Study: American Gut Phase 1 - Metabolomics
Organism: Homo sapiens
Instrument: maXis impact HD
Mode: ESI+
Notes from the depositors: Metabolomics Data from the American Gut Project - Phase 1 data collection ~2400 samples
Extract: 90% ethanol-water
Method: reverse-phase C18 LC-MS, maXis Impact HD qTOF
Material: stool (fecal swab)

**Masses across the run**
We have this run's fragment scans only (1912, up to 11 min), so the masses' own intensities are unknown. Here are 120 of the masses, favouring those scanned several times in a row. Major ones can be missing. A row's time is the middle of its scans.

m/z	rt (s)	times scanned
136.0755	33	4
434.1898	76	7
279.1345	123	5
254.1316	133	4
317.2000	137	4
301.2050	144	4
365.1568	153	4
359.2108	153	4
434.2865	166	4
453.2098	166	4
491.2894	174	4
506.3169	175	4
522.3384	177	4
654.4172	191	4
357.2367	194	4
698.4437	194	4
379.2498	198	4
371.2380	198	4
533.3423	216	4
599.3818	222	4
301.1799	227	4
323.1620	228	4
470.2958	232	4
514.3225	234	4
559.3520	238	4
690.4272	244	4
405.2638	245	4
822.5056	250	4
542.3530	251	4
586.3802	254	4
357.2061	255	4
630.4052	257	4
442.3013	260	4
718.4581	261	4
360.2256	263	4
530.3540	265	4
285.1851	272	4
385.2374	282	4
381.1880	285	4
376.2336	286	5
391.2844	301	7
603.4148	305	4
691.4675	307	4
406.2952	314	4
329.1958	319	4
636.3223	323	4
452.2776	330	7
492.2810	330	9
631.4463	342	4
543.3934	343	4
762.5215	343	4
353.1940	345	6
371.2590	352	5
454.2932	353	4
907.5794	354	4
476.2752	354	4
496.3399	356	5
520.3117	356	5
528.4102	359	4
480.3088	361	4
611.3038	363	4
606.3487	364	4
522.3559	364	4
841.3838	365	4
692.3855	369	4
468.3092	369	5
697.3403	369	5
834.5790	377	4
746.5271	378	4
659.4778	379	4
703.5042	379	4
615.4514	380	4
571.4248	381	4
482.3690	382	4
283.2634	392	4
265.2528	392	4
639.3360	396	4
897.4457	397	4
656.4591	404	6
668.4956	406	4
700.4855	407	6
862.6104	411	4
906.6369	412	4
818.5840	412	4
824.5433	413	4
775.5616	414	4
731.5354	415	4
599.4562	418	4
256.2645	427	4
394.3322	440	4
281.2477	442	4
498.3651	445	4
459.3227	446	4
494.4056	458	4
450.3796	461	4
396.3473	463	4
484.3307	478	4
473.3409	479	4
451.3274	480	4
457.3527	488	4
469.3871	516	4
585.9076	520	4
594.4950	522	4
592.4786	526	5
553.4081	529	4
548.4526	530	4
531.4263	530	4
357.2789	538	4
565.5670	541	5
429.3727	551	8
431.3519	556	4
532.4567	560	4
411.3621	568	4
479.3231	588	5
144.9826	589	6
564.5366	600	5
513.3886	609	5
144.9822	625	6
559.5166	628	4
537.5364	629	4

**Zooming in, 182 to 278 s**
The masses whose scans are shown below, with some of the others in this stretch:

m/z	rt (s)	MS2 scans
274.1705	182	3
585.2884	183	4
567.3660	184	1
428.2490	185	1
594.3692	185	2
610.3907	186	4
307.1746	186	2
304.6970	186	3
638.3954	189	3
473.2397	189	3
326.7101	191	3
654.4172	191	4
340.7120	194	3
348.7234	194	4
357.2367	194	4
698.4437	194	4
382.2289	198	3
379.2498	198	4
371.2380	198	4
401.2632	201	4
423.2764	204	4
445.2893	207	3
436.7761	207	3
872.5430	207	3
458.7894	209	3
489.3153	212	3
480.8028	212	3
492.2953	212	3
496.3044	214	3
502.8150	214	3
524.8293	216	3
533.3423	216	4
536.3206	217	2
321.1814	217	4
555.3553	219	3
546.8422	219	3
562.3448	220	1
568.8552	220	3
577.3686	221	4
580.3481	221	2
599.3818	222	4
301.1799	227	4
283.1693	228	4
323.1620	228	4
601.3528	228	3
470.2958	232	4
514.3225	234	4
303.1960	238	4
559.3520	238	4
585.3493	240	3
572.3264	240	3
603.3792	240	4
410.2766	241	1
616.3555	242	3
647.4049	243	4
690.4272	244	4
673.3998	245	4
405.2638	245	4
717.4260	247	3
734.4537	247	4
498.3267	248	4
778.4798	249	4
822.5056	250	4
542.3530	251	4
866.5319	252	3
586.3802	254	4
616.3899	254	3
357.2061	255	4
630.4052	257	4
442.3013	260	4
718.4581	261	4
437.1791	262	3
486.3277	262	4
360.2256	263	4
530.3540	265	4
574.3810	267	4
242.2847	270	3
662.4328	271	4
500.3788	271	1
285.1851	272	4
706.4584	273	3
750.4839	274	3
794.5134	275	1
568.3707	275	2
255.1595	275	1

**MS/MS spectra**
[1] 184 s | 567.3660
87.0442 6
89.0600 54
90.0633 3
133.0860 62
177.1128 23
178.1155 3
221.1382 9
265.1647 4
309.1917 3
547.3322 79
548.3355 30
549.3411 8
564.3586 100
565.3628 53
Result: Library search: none. Formula: undetermined. By mass alone: 89.0600 C4H9O2+, 87.0442 C4H7O2+.

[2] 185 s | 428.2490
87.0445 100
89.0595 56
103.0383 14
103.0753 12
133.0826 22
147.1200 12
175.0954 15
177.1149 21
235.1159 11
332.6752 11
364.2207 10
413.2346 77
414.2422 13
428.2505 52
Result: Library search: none. Formula: undetermined. By mass alone: 103.0383 C4H7O3+, 89.0595 C4H9O2+, 87.0445 C4H7O2+.

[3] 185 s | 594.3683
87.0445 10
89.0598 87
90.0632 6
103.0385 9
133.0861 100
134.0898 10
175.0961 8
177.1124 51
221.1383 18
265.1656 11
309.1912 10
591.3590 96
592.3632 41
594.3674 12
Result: Assigned product ions: 309.1912 C14H29O7+, 265.1656 C12H25O6+, 221.1383 C10H21O5+, 177.1124 C8H17O4+, 89.0598 C4H9O2+, 87.0445 C4H7O2+. C25H56NO14+; most likely C25H52O14 as [M+NH4]+. No structure assigned. Estimated probability 0.89. Class: Organooxygen compounds.
Ranked candidates for C25H52O14 [M+NH4]+: OCCOCCOCCOCCOCCOCCOCCOCCOCCOCCOCCOCCOCO (in silico): 8%; OCCOCCOCCOCCOCCOCCOCCOCCOCCOCCOCCOCC(O)CO (in silico): 5%; something else: 87%

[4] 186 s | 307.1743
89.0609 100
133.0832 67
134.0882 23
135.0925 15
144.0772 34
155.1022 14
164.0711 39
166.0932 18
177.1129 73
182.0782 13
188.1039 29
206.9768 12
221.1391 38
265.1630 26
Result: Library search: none. Formula: undetermined. Precursor loses C2H2O to 265.1630.

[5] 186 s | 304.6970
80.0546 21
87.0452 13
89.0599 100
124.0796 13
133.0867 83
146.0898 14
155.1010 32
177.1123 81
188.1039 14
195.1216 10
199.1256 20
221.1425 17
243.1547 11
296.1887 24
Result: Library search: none. Formula: undetermined. By mass alone: 89.0599 C4H9O2+.

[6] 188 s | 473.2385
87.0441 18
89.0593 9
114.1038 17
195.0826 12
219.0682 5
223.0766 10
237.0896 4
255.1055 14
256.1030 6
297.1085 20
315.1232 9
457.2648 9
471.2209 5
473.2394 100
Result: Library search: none. Formula: undetermined. By mass alone: 89.0593 C4H9O2+, 87.0441 C4H7O2+.

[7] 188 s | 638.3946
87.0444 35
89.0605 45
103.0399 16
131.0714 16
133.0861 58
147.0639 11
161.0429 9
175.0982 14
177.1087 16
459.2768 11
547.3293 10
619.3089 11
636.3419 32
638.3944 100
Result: Best ion formula, uncertain: C27H60NO15+. A better scan would help confirm this.

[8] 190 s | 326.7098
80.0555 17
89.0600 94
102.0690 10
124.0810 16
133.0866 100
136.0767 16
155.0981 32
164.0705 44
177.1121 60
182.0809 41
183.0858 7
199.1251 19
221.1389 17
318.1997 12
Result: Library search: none. Formula: undetermined. By mass alone: 89.0600 C4H9O2+.

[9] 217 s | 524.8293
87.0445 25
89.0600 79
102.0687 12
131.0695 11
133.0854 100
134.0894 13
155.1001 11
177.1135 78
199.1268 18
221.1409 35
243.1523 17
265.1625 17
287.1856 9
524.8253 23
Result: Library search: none. Formula: undetermined. By mass alone: 89.0600 C4H9O2+, 87.0445 C4H7O2+.

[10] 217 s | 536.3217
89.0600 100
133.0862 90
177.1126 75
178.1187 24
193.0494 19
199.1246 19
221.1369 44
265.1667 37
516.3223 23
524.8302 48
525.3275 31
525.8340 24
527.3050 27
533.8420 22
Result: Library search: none. Formula: undetermined. By mass alone: 89.0600 C4H9O2+.

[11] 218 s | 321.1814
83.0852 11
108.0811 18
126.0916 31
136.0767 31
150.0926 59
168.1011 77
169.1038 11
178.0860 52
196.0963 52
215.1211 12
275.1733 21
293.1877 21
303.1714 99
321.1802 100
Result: Fragments: 303.1714 C17H23N2O3+, 196.0963 C10H14NO3+, 168.1011 C9H14NO2+. C17H25N2O4+; most likely C17H24N2O4 as [M+H]+. No structure assigned. Estimated probability 0.89.

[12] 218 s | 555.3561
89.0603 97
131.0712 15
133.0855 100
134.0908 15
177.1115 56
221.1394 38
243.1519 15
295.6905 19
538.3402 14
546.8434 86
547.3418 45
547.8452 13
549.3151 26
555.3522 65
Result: Best ion formula, uncertain: C30H51O9+. A better scan would help confirm this. Estimated probability 0.57.

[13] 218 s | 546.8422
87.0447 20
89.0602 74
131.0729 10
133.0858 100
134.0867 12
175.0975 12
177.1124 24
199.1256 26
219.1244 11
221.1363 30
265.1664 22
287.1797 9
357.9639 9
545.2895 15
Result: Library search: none. Formula: undetermined. By mass alone: 89.0602 C4H9O2+, 87.0447 C4H7O2+.

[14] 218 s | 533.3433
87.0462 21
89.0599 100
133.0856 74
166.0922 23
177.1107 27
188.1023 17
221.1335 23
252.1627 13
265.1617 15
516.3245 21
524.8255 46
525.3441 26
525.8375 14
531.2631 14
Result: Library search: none. Formula: undetermined. By mass alone: 89.0599 C4H9O2+.

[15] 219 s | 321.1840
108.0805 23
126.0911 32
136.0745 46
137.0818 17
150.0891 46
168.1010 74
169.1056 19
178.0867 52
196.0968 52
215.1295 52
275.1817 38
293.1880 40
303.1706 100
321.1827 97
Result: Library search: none. Formula: undetermined. Precursor loses CO to 293.1880. By mass alone: 108.0805 C7H10N+.

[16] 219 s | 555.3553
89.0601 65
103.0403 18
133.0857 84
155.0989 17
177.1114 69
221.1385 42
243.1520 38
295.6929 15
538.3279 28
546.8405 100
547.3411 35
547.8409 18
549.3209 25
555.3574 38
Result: Best ion formula, uncertain: C30H51O9+. A better scan would help confirm this.

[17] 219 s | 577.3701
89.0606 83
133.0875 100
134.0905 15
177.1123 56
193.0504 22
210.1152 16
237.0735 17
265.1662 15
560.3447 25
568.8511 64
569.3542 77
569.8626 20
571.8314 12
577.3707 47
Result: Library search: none. Formula: undetermined. Precursor loses NH3 to 560.3447. By mass alone: 89.0606 C4H9O2+.

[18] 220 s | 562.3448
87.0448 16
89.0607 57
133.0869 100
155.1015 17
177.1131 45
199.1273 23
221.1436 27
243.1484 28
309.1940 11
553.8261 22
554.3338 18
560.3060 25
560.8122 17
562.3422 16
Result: Fragment formulas: 177.1131 C8H17O4+, 89.0607 C4H9O2+, 87.0448 C4H7O2+. Best ion formula, uncertain: C24H52NO13+. Estimated probability 0.54.
Ranked candidates for C24H48O13 [M+NH4]+: COC(=O)CCOCCOCCOCCOCCOCCOCCOCCOCCOCCOCCO: 18%; CCOC(=O)COCCOCCOCCOCCOCCOCCOCCOCCOCCOCCO (in silico): 5%; something else: 77%

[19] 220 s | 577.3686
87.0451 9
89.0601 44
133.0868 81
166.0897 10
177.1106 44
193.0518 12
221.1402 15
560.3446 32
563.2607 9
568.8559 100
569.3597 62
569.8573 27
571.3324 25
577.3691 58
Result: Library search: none. Formula: undetermined. Precursor loses NH3 to 560.3446. By mass alone: 89.0601 C4H9O2+.

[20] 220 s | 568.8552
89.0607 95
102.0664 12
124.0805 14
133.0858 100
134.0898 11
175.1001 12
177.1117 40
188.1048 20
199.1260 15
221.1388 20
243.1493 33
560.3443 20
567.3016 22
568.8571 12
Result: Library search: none. Formula: undetermined. By mass alone: 89.0607 C4H9O2+.

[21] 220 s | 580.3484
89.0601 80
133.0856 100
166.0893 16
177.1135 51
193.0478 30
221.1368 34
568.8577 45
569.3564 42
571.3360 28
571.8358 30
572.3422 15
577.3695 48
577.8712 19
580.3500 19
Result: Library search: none. Formula: undetermined. By mass alone: 89.0601 C4H9O2+.

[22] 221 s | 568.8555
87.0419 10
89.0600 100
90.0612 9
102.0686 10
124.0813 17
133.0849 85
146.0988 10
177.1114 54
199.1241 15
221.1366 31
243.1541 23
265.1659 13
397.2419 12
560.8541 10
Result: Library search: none. Formula: undetermined. By mass alone: 89.0600 C4H9O2+.

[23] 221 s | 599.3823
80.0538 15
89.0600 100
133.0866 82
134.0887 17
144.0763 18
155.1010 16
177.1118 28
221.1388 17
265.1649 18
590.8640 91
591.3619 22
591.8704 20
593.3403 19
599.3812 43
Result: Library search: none. Formula: undetermined. By mass alone: 144.0763 C5H10N3O2+, 89.0600 C4H9O2+.

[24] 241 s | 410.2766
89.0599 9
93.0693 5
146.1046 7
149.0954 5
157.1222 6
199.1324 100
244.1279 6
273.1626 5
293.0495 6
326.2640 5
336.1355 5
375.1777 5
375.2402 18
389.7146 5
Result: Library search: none. Candidate ion formulas, none certain: C19H40NO8+ 0.10. Precursor loses H2O + NH3 to 375.2402. By mass alone: 89.0599 C4H9O2+.

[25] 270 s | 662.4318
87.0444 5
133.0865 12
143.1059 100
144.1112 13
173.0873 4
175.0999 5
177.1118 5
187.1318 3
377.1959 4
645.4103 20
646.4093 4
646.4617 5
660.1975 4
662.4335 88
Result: Best ion formula, uncertain: C30H64NO14+. A better scan would help confirm this. Estimated probability 0.89.

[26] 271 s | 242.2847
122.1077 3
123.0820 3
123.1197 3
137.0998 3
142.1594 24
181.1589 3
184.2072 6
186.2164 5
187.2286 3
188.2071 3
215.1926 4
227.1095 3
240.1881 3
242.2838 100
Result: Peaks explained: 184.2072 C12H26N+, 142.1594 C9H20N+. Composition C16H36N+; not identified further.

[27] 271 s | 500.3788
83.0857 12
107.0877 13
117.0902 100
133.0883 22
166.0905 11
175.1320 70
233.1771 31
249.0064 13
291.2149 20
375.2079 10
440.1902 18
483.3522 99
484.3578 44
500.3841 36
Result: Assigned product ions: 483.3522 C24H51O9+, 175.1320 C9H19O3+, 117.0902 C6H13O2+, 83.0857 C6H11+. Best ion formula, uncertain: C24H54NO9+. Estimated probability 0.73.

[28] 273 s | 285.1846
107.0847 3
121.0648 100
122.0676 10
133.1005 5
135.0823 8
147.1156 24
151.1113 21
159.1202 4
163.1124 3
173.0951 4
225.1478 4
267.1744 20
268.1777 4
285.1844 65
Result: Peaks explained: 267.1744 C19H23O+, 151.1113 C10H15O+, 121.0648 C8H9O+. [M+H]+ of C19H24O2, probably Androsta-1,4-Dien-3,17-Dione, CC12C=CC(=O)C=C1CCC1C2CCC2(C)C(=O)CCC12. Estimated probability 0.75. Class: Steroids and steroid derivatives.
Ranked candidates for C19H24O2 [M+H]+: Androsta-1,4-Dien-3,17-Dione, CC12C=CC(=O)C=C1CCC1C2CCC2(C)C(=O)CCC12: 75%; CC12CCC3C(CCC4=CC(=O)C=CC43C)C1CC(=O)C2: 10%; something else: 15%

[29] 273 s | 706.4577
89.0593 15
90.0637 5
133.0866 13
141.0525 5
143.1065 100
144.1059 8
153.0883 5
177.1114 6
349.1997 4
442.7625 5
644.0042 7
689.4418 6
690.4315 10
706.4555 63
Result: Best ion formula, uncertain: C32H68NO15+. Estimated probability 0.59.

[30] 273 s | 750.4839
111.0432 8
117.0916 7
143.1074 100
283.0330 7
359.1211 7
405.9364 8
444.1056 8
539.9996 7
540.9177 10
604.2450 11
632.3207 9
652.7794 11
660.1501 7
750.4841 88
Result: Best ion formula, uncertain: C34H72NO16+. A better scan would help confirm this. Estimated probability 0.67.
Ranked candidates for C34H68O16 [M+NH4]+: CCCCCC(=O)OCCOCCOCCOCCOCCOCCOCCOCCOCCOCCOCCOCCOCCOCCO (in silico): 13%; something else: 87%

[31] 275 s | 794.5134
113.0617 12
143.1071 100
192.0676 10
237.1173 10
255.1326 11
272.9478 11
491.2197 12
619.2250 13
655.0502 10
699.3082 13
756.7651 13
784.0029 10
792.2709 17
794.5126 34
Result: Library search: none. Formula: undetermined. By mass alone: 143.1071 C8H15O2+.

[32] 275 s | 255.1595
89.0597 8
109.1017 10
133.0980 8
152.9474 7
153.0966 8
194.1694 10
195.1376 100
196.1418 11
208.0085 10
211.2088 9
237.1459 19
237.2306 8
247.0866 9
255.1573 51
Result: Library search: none. Candidate ion formulas, none certain: C14H23O4+ 0.82. Top candidate: [M+H]+ of C14H22O4. If C14H23O4+: assigned ions: 195.1376 C12H19O2+, 109.1017 C8H13+. Precursor loses C2H4O2 to 195.1376.

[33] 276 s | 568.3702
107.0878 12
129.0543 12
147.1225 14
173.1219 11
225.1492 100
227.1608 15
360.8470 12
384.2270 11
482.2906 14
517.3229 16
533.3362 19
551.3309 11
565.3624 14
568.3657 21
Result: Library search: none. Formula: undetermined. Precursor loses H2O + NH3 to 533.3362.

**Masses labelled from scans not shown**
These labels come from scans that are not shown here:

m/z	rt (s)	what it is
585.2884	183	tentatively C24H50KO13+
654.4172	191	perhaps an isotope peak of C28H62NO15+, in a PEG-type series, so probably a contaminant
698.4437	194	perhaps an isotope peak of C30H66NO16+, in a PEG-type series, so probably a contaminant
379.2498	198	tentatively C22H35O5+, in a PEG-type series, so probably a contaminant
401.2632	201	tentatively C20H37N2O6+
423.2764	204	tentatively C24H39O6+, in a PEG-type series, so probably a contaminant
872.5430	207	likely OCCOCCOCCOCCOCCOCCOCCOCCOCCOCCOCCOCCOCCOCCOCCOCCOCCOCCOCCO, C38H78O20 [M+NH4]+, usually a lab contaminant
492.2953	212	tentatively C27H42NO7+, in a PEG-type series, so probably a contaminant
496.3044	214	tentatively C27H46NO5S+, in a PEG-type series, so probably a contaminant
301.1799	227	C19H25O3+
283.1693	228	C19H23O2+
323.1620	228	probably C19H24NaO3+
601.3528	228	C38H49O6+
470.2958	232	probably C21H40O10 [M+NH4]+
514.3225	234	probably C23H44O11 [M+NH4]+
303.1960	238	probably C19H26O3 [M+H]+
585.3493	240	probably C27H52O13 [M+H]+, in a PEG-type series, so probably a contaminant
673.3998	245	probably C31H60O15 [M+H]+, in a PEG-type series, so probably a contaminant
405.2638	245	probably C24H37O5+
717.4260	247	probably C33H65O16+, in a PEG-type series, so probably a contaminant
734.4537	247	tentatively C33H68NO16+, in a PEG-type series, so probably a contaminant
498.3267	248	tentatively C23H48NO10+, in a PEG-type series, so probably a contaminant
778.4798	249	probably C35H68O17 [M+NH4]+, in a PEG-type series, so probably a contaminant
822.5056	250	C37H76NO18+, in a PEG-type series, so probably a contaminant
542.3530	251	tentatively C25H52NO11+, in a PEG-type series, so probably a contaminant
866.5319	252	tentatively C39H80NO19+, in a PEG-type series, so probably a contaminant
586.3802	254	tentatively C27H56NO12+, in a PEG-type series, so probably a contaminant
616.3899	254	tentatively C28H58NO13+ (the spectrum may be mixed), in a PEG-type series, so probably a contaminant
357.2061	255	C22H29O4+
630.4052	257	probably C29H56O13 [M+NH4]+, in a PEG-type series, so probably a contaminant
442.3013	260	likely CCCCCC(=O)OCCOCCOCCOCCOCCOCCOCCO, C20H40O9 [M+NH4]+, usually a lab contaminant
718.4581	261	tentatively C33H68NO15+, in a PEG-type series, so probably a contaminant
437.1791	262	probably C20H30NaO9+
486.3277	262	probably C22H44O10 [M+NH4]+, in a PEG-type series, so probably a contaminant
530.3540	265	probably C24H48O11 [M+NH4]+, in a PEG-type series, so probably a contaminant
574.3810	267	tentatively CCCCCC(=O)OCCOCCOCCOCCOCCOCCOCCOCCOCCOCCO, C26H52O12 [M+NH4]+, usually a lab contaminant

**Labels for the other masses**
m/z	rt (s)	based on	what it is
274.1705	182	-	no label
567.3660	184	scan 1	no label
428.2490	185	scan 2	no label
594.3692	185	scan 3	probably C25H52O14 [M+NH4]+, in a PEG-type series, so probably a contaminant
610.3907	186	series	likely an ethoxylated polymer, in a series with steps of C2H4O
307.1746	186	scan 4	no label
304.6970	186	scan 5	no label
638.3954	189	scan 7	tentatively C27H60NO15+, in a PEG-type series, so probably a contaminant
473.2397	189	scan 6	no label
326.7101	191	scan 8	no label
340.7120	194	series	likely an ethoxylated polymer, in a series with steps of C2H4O
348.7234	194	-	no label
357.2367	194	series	likely an ethoxylated polymer, in a series with steps of C2H4O
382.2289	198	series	likely an ethoxylated polymer, in a series with steps of C2H4O
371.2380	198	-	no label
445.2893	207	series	likely an ethoxylated polymer, in a series with steps of C2H4O
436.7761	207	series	likely an ethoxylated polymer, in a series with steps of C2H4O
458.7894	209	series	likely an ethoxylated polymer, in a series with steps of C2H4O
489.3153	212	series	likely an ethoxylated polymer, in a series with steps of C2H4O
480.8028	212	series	likely an ethoxylated polymer, in a series with steps of C2H4O
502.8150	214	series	likely an ethoxylated polymer, in a series with steps of C2H4O
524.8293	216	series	likely an ethoxylated polymer, in a series with steps of C2H4O
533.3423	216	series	likely an ethoxylated polymer, in a series with steps of C2H4O
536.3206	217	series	likely an ethoxylated polymer, in a series with steps of C2H4O
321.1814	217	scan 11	probably C17H24N2O4 [M+H]+
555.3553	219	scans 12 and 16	tentatively C30H51O9+, in a PEG-type series, so probably a contaminant
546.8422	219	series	likely an ethoxylated polymer, in a series with steps of C2H4O
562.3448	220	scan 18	tentatively C24H52NO13+, in a PEG-type series, so probably a contaminant
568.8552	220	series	likely an ethoxylated polymer, in a series with steps of C2H4O
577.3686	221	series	likely an ethoxylated polymer, in a series with steps of C2H4O
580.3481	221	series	likely an ethoxylated polymer, in a series with steps of C2H4O
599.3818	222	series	likely an ethoxylated polymer, in a series with steps of C2H4O
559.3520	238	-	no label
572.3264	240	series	likely an ethoxylated polymer, in a series with steps of C2H4O
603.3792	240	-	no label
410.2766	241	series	likely an ethoxylated polymer, in a series with steps of C2H4O
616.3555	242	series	likely an ethoxylated polymer, in a series with steps of C2H4O
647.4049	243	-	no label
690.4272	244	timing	probably [M+NH4]+ of the molecule that gives 673.3998 (C31H60O15), in a PEG-type series, so probably a contaminant
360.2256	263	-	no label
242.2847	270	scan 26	probably C16H36N+
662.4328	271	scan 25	tentatively C30H64NO14+
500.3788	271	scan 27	tentatively C24H54NO9+
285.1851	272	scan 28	likely Androsta-1,4-Dien-3,17-Dione, C19H24O2 [M+H]+
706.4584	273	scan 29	tentatively C32H68NO15+
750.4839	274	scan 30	tentatively C34H72NO16+
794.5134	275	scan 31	no label
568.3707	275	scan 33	no label
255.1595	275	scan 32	no label

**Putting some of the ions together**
- At 245 s, 2 masses probably come from one molecule, C31H60O15, in a PEG-type series, so probably a contaminant: 673.3998 [M+H]+ and 690.4272 [M+NH4]+.